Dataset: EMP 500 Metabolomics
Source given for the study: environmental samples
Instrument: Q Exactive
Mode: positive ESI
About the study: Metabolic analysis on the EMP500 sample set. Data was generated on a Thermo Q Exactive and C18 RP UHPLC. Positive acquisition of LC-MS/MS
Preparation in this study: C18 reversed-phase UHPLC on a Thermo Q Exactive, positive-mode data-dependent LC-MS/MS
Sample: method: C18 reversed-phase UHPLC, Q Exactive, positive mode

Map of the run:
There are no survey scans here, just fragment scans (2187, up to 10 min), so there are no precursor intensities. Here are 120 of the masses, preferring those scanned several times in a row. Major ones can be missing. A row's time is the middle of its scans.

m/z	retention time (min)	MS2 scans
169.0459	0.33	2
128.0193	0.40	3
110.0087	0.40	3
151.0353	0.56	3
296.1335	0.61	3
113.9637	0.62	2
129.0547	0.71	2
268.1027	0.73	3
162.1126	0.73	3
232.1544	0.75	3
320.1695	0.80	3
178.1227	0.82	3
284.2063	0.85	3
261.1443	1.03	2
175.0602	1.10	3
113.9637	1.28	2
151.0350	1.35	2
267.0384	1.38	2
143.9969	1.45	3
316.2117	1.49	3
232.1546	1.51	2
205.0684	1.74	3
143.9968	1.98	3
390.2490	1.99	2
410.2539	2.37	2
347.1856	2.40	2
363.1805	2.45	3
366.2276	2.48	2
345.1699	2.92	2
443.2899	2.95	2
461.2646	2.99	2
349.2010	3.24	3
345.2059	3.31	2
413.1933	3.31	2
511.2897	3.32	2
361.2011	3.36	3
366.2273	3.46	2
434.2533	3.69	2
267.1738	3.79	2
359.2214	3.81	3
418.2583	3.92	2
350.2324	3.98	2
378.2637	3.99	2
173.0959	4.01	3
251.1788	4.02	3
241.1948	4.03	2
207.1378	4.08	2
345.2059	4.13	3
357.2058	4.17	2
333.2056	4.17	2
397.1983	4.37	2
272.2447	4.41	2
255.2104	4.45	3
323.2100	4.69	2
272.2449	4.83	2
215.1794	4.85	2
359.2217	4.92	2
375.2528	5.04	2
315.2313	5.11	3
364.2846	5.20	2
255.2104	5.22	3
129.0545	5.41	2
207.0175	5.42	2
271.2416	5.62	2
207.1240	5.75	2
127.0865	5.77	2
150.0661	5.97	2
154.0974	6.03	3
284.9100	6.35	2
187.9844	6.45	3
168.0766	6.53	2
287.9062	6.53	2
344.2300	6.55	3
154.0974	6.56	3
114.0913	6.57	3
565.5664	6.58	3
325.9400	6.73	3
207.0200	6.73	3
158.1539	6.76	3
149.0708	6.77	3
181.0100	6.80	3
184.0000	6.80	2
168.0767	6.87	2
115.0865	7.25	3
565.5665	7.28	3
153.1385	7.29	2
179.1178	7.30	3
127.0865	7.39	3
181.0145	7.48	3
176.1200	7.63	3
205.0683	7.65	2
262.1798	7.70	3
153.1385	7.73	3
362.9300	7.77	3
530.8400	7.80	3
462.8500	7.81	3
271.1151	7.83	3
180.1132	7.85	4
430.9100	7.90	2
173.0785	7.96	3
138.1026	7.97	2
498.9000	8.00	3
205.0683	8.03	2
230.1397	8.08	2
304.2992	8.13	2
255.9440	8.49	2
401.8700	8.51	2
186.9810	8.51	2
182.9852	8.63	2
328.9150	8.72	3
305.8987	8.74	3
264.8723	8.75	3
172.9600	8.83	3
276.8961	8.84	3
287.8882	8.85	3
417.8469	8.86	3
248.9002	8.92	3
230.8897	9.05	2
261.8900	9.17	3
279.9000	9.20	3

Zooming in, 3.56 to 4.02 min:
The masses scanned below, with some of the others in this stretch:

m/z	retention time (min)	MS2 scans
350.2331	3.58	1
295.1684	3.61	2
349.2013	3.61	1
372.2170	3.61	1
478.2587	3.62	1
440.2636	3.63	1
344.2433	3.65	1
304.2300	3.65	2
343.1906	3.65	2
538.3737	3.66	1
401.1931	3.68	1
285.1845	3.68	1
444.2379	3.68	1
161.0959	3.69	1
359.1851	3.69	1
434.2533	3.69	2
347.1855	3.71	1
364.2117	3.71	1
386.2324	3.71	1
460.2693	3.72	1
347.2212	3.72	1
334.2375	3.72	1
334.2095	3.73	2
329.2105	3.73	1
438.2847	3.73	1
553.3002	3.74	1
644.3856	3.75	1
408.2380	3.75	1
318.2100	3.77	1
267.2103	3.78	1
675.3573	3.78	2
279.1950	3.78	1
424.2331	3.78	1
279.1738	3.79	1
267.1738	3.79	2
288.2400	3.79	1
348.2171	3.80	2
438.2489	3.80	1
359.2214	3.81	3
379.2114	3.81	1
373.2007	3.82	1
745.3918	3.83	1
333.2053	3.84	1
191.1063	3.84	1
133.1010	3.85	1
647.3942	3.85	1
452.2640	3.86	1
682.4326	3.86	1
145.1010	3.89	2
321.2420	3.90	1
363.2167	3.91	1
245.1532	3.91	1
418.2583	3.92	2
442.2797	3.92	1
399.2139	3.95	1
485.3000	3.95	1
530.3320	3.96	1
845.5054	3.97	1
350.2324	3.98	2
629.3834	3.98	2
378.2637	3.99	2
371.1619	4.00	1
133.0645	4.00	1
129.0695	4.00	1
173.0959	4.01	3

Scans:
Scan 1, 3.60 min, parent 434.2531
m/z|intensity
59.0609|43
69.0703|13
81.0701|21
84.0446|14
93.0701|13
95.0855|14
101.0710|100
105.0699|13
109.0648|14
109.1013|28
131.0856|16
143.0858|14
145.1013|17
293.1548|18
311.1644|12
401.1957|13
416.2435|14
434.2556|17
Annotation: Best ion formula, uncertain: C24H36NO6+.
Peak formulas, by exact mass:
- 434.2556 = precursor
- 416.2435 = C24H34NO5+
- 145.1013 = C11H13+
- 143.0858 = C11H11+
- 131.0856 = C10H11+
- 109.1013 = C8H13+
- 109.0648 = C7H9O+
- 105.0699 = C8H9+
- 95.0855 = C7H11+
- 93.0701 = C7H9+
- 81.0701 = C6H9+
- 69.0703 = C5H9+

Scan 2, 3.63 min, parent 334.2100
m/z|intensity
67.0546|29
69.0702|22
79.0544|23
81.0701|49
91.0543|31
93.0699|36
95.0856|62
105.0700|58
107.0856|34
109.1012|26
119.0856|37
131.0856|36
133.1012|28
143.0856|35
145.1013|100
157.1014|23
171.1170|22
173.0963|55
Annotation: Best ion formula, uncertain: C20H29O4+. What was isolated is the M+1 isotope of that ion.

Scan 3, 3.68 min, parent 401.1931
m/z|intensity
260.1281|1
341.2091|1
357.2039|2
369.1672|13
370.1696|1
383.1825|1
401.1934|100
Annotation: Best ion formula, uncertain: C21H30NaO6+. Another ion of the same compound would help confirm this.
Peak formulas, by exact mass:
- 401.1934 = precursor
- 383.1825 = C21H28NaO5+
- 369.1672 = C20H26NaO5+
- 357.2039 = C20H30NaO4+

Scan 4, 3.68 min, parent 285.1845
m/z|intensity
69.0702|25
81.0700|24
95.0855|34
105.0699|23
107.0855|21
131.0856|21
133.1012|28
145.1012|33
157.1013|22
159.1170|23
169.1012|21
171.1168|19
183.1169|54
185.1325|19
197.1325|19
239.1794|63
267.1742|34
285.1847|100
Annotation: The ion is C19H25O2+.
Peak formulas, by exact mass:
- 285.1847 = precursor
- 267.1742 = C19H23O+
- 239.1794 = C18H23+
- 197.1325 = C15H17+
- 185.1325 = C14H17+
- 183.1169 = C14H15+
- 171.1168 = C13H15+
- 169.1012 = C13H13+
- 159.1170 = C12H15+
- 157.1013 = C12H13+
- 145.1012 = C11H13+
- 133.1012 = C10H13+
- 131.0856 = C10H11+
- 107.0855 = C8H11+
- 105.0699 = C8H9+
- 95.0855 = C7H11+
- 81.0700 = C6H9+
- 69.0702 = C5H9+

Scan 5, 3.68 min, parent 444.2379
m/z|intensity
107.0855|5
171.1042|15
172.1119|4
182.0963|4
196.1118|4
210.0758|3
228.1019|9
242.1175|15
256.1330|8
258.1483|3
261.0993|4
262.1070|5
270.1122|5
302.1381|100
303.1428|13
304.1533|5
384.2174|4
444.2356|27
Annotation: The ion is C25H34NO6+.
Peak formulas, by exact mass:
- 444.2356 = precursor
- 384.2174 = C23H30NO4+
- 304.1533 = C17H22NO4+
- 302.1381 = C17H20NO4+
- 270.1122 = C16H16NO3+
- 262.1070 = C14H16NO4+
- 256.1330 = C16H18NO2+
- 242.1175 = C15H16NO2+
- 228.1019 = C14H14NO2+
- 196.1118 = C14H14N+
- 182.0963 = C13H12N+
- 171.1042 = C12H13N+•
- 107.0855 = C8H11+

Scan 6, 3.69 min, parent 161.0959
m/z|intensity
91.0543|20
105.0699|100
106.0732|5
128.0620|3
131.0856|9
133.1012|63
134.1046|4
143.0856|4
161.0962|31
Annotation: The ion is C11H13O+.
Peak formulas, by exact mass:
- 161.0962 = precursor
- 133.1012 = C10H13+
- 131.0856 = C10H11+
- 105.0699 = C8H9+
- 91.0543 = C7H7+

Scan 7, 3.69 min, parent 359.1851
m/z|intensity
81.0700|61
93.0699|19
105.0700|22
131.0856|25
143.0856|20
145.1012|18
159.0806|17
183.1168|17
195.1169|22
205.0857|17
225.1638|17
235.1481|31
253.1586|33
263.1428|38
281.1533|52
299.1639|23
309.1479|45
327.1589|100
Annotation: The ion is C21H27O5+.
Peak formulas, by exact mass:
- 327.1589 = C20H23O4+
- 309.1479 = C20H21O3+
- 299.1639 = C19H23O3+
- 281.1533 = C19H21O2+
- 263.1428 = C19H19O+
- 253.1586 = C18H21O+
- 235.1481 = C18H19+
- 225.1638 = C17H21+
- 205.0857 = C12H13O3+
- 195.1169 = C15H15+
- 183.1168 = C14H15+
- 159.0806 = C11H11O+
- 145.1012 = C11H13+
- 143.0856 = C11H11+
- 131.0856 = C10H11+
- 105.0700 = C8H9+
- 93.0699 = C7H9+
- 81.0700 = C6H9+

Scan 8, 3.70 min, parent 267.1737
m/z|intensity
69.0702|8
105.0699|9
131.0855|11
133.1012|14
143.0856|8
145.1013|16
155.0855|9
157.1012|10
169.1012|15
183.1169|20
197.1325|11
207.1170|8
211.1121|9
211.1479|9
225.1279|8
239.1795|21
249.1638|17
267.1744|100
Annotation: The ion is C19H23O+.
Peak formulas, by exact mass:
- 267.1744 = precursor
- 249.1638 = C19H21+
- 239.1795 = C18H23+
- 225.1279 = C16H17O+
- 211.1479 = C16H19+
- 211.1121 = C15H15O+
- 207.1170 = C16H15+
- 197.1325 = C15H17+
- 183.1169 = C14H15+
- 169.1012 = C13H13+
- 157.1012 = C12H13+
- 155.0855 = C12H11+
- 145.1013 = C11H13+
- 143.0856 = C11H11+
- 133.1012 = C10H13+
- 131.0855 = C10H11+
- 105.0699 = C8H9+
- 69.0702 = C5H9+

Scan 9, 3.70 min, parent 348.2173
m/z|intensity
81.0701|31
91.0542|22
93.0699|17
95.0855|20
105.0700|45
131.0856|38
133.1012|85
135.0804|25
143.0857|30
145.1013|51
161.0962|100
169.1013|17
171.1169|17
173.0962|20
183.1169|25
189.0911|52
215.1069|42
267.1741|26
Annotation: Ion C20H30NO4+, likely [M+NH4]+ of C20H26O4; structure open.
Peak formulas, by exact mass:
- 267.1741 = C19H23O+
- 215.1069 = C14H15O2+
- 189.0911 = C12H13O2+
- 183.1169 = C14H15+
- 173.0962 = C12H13O+
- 171.1169 = C13H15+
- 169.1013 = C13H13+
- 161.0962 = C11H13O+
- 145.1013 = C11H13+
- 143.0857 = C11H11+
- 135.0804 = C9H11O+
- 133.1012 = C10H13+
- 131.0856 = C10H11+
- 105.0700 = C8H9+
- 95.0855 = C7H11+
- 93.0699 = C7H9+
- 91.0542 = C7H7+
- 81.0701 = C6H9+

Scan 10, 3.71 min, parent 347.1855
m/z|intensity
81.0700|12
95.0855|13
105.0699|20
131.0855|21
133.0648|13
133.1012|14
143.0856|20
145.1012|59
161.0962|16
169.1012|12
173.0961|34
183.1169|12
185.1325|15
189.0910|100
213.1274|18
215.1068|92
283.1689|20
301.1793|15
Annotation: The ion is C20H27O5+.
Peak formulas, by exact mass:
- 301.1793 = C19H25O3+
- 283.1689 = C19H23O2+
- 215.1068 = C14H15O2+
- 213.1274 = C15H17O+
- 189.0910 = C12H13O2+
- 185.1325 = C14H17+
- 183.1169 = C14H15+
- 173.0961 = C12H13O+
- 169.1012 = C13H13+
- 161.0962 = C11H13O+
- 145.1012 = C11H13+
- 143.0856 = C11H11+
- 133.1012 = C10H13+
- 133.0648 = C9H9O+
- 131.0855 = C10H11+
- 105.0699 = C8H9+
- 95.0855 = C7H11+
- 81.0700 = C6H9+

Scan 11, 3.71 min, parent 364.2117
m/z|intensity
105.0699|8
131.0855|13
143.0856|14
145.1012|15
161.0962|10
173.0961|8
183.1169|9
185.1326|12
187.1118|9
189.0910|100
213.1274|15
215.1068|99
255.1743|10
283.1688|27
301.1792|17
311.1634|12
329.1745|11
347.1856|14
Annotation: Ion C20H30NO5+, likely [M+NH4]+ of C20H26O5; structure open.
Peak formulas, by exact mass:
- 347.1856 = C20H27O5+
- 329.1745 = C20H25O4+
- 311.1634 = C20H23O3+
- 301.1792 = C19H25O3+
- 283.1688 = C19H23O2+
- 255.1743 = C18H23O+
- 215.1068 = C14H15O2+
- 213.1274 = C15H17O+
- 189.0910 = C12H13O2+
- 187.1118 = C13H15O+
- 185.1326 = C14H17+
- 183.1169 = C14H15+
- 173.0961 = C12H13O+
- 161.0962 = C11H13O+
- 145.1012 = C11H13+
- 143.0856 = C11H11+
- 131.0855 = C10H11+
- 105.0699 = C8H9+

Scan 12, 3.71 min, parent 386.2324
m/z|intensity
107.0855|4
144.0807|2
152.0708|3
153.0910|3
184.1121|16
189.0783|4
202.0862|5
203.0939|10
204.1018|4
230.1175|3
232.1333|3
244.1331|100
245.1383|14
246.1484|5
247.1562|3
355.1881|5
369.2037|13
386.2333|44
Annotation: The ion is C23H32NO4+.
Peak formulas, by exact mass:
- 386.2333 = precursor
- 246.1484 = C15H20NO2+
- 244.1331 = C15H18NO2+
- 204.1018 = C12H14NO2+
- 203.0939 = C12H13NO2+•
- 202.0862 = C12H12NO2+
- 184.1121 = C13H14N+
- 107.0855 = C8H11+

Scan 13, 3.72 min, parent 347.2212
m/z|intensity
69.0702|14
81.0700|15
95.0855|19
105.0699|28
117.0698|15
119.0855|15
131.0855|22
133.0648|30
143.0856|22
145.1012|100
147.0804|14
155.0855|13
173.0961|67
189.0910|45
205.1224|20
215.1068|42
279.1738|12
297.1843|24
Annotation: The ion is C21H31O4+.
Peak formulas, by exact mass:
- 297.1843 = C20H25O2+
- 279.1738 = C20H23O+
- 215.1068 = C14H15O2+
- 205.1224 = C13H17O2+
- 189.0910 = C12H13O2+
- 173.0961 = C12H13O+
- 155.0855 = C12H11+
- 147.0804 = C10H11O+
- 145.1012 = C11H13+
- 143.0856 = C11H11+
- 133.0648 = C9H9O+
- 131.0855 = C10H11+
- 119.0855 = C9H11+
- 117.0698 = C9H9+
- 105.0699 = C8H9+
- 95.0855 = C7H11+
- 81.0700 = C6H9+
- 69.0702 = C5H9+

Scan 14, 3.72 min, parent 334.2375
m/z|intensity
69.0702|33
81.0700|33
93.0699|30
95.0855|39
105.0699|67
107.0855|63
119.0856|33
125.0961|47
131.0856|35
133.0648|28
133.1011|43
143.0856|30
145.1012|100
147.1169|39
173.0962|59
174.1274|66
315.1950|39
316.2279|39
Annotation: The ion is C20H32NO3+.
Peak formulas, by exact mass:
- 316.2279 = C20H30NO2+
- 174.1274 = C12H16N+
- 173.0962 = C12H13O+
- 147.1169 = C11H15+
- 145.1012 = C11H13+
- 143.0856 = C11H11+
- 133.1011 = C10H13+
- 133.0648 = C9H9O+
- 131.0856 = C10H11+
- 125.0961 = C8H13O+
- 119.0856 = C9H11+
- 107.0855 = C8H11+
- 105.0699 = C8H9+
- 95.0855 = C7H11+
- 93.0699 = C7H9+
- 81.0700 = C6H9+
- 69.0702 = C5H9+

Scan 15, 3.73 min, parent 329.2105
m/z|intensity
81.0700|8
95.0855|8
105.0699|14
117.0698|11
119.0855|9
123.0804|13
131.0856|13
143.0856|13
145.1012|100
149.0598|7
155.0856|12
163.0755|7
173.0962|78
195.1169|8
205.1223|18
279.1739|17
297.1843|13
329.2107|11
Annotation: The ion is C21H29O3+.
Peak formulas, by exact mass:
- 329.2107 = precursor
- 297.1843 = C20H25O2+
- 279.1739 = C20H23O+
- 205.1223 = C13H17O2+
- 195.1169 = C15H15+
- 173.0962 = C12H13O+
- 163.0755 = C10H11O2+
- 155.0856 = C12H11+
- 149.0598 = C9H9O2+
- 145.1012 = C11H13+
- 143.0856 = C11H11+
- 131.0856 = C10H11+
- 123.0804 = C8H11O+
- 119.0855 = C9H11+
- 117.0698 = C9H9+
- 105.0699 = C8H9+
- 95.0855 = C7H11+
- 81.0700 = C6H9+

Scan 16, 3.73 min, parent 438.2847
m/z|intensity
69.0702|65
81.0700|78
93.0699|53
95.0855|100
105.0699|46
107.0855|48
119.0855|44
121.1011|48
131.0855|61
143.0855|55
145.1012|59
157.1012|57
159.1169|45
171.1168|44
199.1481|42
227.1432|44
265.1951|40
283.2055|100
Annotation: Level 3: related to the [M+NH4]+ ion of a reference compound, CC1CCC2(C)C(CC(O)C(O)C23CO3)C1(C)CCC1=CC(O)OC1=O, with +C4H6 (+54.0470 Da). 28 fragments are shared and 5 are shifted. Ion C24H40NO6+, neutral C24H36O6. The formula is firmer than the structure.
Peak formulas, by exact mass:
- 199.1481 = C15H19+
- 171.1168 = C13H15+
- 159.1169 = C12H15+
- 157.1012 = C12H13+
- 145.1012 = C11H13+
- 143.0855 = C11H11+
- 131.0855 = C10H11+
- 121.1011 = C9H13+
- 119.0855 = C9H11+
- 107.0855 = C8H11+
- 105.0699 = C8H9+
- 95.0855 = C7H11+
- 93.0699 = C7H9+
- 81.0700 = C6H9+
- 69.0702 = C5H9+

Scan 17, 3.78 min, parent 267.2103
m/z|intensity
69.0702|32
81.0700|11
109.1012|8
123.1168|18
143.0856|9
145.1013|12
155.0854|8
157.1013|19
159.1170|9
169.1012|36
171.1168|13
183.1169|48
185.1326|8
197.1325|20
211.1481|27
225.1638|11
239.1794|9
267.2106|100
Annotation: The ion is C20H27+.
Peak formulas, by exact mass:
- 267.2106 = precursor
- 239.1794 = C18H23+
- 225.1638 = C17H21+
- 211.1481 = C16H19+
- 197.1325 = C15H17+
- 185.1326 = C14H17+
- 183.1169 = C14H15+
- 171.1168 = C13H15+
- 169.1012 = C13H13+
- 159.1170 = C12H15+
- 157.1013 = C12H13+
- 155.0854 = C12H11+
- 145.1013 = C11H13+
- 143.0856 = C11H11+
- 123.1168 = C9H15+
- 109.1012 = C8H13+
- 81.0700 = C6H9+
- 69.0702 = C5H9+

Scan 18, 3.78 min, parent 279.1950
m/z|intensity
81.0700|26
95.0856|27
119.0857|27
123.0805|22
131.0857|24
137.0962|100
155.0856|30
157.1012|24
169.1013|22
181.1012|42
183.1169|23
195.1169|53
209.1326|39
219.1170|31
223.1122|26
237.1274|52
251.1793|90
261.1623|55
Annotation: Best ion formula, uncertain: C17H27O3+.
Peak formulas, by exact mass:
- 209.1326 = C16H17+
- 195.1169 = C15H15+
- 183.1169 = C14H15+
- 181.1012 = C14H13+
- 137.0962 = C9H13O+
- 131.0857 = C10H11+
- 123.0805 = C8H11O+
- 119.0857 = C9H11+
- 95.0856 = C7H11+
- 81.0700 = C6H9+

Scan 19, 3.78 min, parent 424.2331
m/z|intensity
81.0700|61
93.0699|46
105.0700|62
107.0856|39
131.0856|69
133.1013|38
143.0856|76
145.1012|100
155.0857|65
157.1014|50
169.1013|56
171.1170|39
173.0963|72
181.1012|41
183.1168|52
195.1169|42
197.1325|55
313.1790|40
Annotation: Ion C22H34NO7+, likely [M+NH4]+ of C22H30O7; structure open.
Peak formulas, by exact mass:
- 313.1790 = C20H25O3+
- 197.1325 = C15H17+
- 195.1169 = C15H15+
- 183.1168 = C14H15+
- 181.1012 = C14H13+
- 173.0963 = C12H13O+
- 171.1170 = C13H15+
- 169.1013 = C13H13+
- 157.1014 = C12H13+
- 155.0857 = C12H11+
- 145.1012 = C11H13+
- 143.0856 = C11H11+
- 133.1013 = C10H13+
- 131.0856 = C10H11+
- 107.0856 = C8H11+
- 105.0700 = C8H9+
- 93.0699 = C7H9+
- 81.0700 = C6H9+

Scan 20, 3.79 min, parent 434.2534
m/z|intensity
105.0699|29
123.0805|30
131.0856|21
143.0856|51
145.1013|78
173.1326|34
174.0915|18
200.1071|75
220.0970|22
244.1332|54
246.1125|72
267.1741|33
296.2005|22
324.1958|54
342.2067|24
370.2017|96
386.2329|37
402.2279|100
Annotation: Ion C24H36NO6+, likely [M+H]+ of C24H35NO6; structure open.
Peak formulas, by exact mass:
- 402.2279 = C23H32NO5+
- 386.2329 = C23H32NO4+
- 370.2017 = C22H28NO4+
- 342.2067 = C21H28NO3+
- 324.1958 = C21H26NO2+
- 296.2005 = C20H26NO+
- 267.1741 = C19H23O+
- 246.1125 = C14H16NO3+
- 244.1332 = C15H18NO2+
- 220.0970 = C12H14NO3+
- 200.1071 = C13H14NO+
- 174.0915 = C11H12NO+
- 173.1326 = C13H17+
- 145.1013 = C11H13+
- 143.0856 = C11H11+
- 131.0856 = C10H11+
- 123.0805 = C8H11O+
- 105.0699 = C8H9+

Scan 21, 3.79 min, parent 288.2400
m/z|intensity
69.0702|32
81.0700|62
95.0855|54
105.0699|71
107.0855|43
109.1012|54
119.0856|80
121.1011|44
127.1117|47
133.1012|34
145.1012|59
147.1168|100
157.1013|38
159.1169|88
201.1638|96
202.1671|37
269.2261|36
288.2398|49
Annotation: Fragments with one fitting formula: 121.1011 C9H13+, 109.1012 C8H13+, 107.0855 C8H11+, 95.0855 C7H11+, 81.0700 C6H9+, 69.0702 C5H9+.

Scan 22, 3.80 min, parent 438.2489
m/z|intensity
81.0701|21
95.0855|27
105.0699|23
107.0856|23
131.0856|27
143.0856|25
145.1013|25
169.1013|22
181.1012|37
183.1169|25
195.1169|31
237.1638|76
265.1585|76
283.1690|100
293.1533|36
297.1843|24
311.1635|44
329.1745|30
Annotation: Ion C23H36NO7+, likely [M+NH4]+ of C23H32O7; structure open.
Peak formulas, by exact mass:
- 329.1745 = C20H25O4+
- 311.1635 = C20H23O3+
- 297.1843 = C20H25O2+
- 293.1533 = C20H21O2+
- 237.1638 = C18H21+
- 195.1169 = C15H15+
- 183.1169 = C14H15+
- 181.1012 = C14H13+
- 169.1013 = C13H13+
- 145.1013 = C11H13+
- 143.0856 = C11H11+
- 131.0856 = C10H11+
- 107.0856 = C8H11+
- 105.0699 = C8H9+
- 95.0855 = C7H11+
- 81.0701 = C6H9+

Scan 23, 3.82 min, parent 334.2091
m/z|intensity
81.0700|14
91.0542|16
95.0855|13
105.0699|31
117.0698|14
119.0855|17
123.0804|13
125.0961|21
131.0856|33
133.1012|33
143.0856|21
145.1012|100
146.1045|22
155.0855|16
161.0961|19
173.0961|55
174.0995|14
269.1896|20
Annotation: Ion C20H29O4+, likely [M+H]+ of C20H28O4; structure open. What was isolated is the M+1 isotope of that ion.

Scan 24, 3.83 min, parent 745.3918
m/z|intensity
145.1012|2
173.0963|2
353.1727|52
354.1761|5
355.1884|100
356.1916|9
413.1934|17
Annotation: Best ion formula, uncertain: C44H57O10+. Another ion of the same compound would help confirm this.
Peak formulas, by exact mass:
- 355.1884 = C22H27O4+

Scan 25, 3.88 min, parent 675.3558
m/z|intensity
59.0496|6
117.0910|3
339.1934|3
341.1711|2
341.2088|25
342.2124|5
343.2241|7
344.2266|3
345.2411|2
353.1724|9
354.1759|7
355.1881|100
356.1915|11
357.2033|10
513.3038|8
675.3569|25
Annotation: Fragments with one fitting formula: 59.0496 C3H7O+.

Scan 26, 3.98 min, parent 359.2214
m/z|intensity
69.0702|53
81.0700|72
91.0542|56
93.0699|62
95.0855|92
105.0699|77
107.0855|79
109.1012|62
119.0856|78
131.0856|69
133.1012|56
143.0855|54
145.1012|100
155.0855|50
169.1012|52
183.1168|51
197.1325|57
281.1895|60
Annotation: The ion is C22H31O4+.
Peak formulas, by exact mass:
- 281.1895 = C20H25O+
- 197.1325 = C15H17+
- 183.1168 = C14H15+
- 169.1012 = C13H13+
- 155.0855 = C12H11+
- 145.1012 = C11H13+
- 143.0855 = C11H11+
- 133.1012 = C10H13+
- 131.0856 = C10H11+
- 119.0856 = C9H11+
- 109.1012 = C8H13+
- 107.0855 = C8H11+
- 105.0699 = C8H9+
- 95.0855 = C7H11+
- 93.0699 = C7H9+
- 91.0542 = C7H7+
- 81.0700 = C6H9+
- 69.0702 = C5H9+

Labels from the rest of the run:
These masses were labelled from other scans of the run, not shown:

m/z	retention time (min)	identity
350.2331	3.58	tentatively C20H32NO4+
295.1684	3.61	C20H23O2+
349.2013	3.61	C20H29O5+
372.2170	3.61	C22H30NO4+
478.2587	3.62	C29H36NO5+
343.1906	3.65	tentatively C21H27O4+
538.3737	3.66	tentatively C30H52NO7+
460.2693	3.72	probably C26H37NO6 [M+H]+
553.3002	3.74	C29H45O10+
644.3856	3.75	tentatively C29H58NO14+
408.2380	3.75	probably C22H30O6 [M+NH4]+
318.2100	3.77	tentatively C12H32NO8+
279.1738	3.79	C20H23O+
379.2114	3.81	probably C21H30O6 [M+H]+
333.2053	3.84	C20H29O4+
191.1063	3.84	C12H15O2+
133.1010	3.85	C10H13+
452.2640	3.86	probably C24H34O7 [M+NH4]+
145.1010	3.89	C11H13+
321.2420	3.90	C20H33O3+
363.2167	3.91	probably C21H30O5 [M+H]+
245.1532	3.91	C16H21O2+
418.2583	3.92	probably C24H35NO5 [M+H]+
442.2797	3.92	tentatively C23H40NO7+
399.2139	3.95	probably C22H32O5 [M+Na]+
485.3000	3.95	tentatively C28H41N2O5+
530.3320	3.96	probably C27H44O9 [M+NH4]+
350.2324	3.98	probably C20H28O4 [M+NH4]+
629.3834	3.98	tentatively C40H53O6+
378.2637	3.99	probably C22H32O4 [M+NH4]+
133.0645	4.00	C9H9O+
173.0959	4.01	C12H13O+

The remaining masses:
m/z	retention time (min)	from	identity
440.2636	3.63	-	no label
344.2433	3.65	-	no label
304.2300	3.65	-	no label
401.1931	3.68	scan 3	tentatively C21H30NaO6+
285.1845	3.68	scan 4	C19H25O2+
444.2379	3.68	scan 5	C25H34NO6+
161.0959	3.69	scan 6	C11H13O+
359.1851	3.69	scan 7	C21H27O5+
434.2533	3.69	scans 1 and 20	probably C24H35NO6 [M+H]+
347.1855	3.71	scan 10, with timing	probably [M+H]+ of the molecule that gives 364.2117 (C20H26O5)
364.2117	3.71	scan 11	probably C20H26O5 [M+NH4]+
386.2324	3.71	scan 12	C23H32NO4+
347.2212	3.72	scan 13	C21H31O4+
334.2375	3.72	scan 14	C20H32NO3+
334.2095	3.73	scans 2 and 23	perhaps an isotope peak of C20H29O4+
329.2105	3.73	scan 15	C21H29O3+
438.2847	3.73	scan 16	probably C24H36O6 [M+NH4]+
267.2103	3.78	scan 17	C20H27+
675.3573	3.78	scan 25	no label
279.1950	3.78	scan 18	tentatively C17H27O3+
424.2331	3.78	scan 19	probably C22H30O7 [M+NH4]+
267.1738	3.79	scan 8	C19H23O+
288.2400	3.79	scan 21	no label
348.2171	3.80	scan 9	probably C20H26O4 [M+NH4]+
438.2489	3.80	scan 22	probably C23H32O7 [M+NH4]+
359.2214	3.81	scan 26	C22H31O4+
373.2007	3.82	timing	probably [M+H-H2O]+ of the molecule that gives 408.2380 (C22H30O6)
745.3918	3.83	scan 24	tentatively C44H57O10+
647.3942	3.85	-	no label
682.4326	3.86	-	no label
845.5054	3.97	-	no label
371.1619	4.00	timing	probably [M+K]+ of the molecule that gives 350.2324 (C20H28O4)
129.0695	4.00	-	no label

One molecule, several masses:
- At 3.71 min, 2 masses probably come from one molecule, C20H26O5: 364.2117 [M+NH4]+ and 347.1855 [M+H]+.
- At 3.75 min, 2 masses probably come from one molecule, C22H30O6: 408.2380 [M+NH4]+ and 373.2007 [M+H-H2O]+.
- At 3.98 min, 2 masses probably come from one molecule, C20H28O4: 350.2324 [M+NH4]+ and 371.1619 [M+K]+.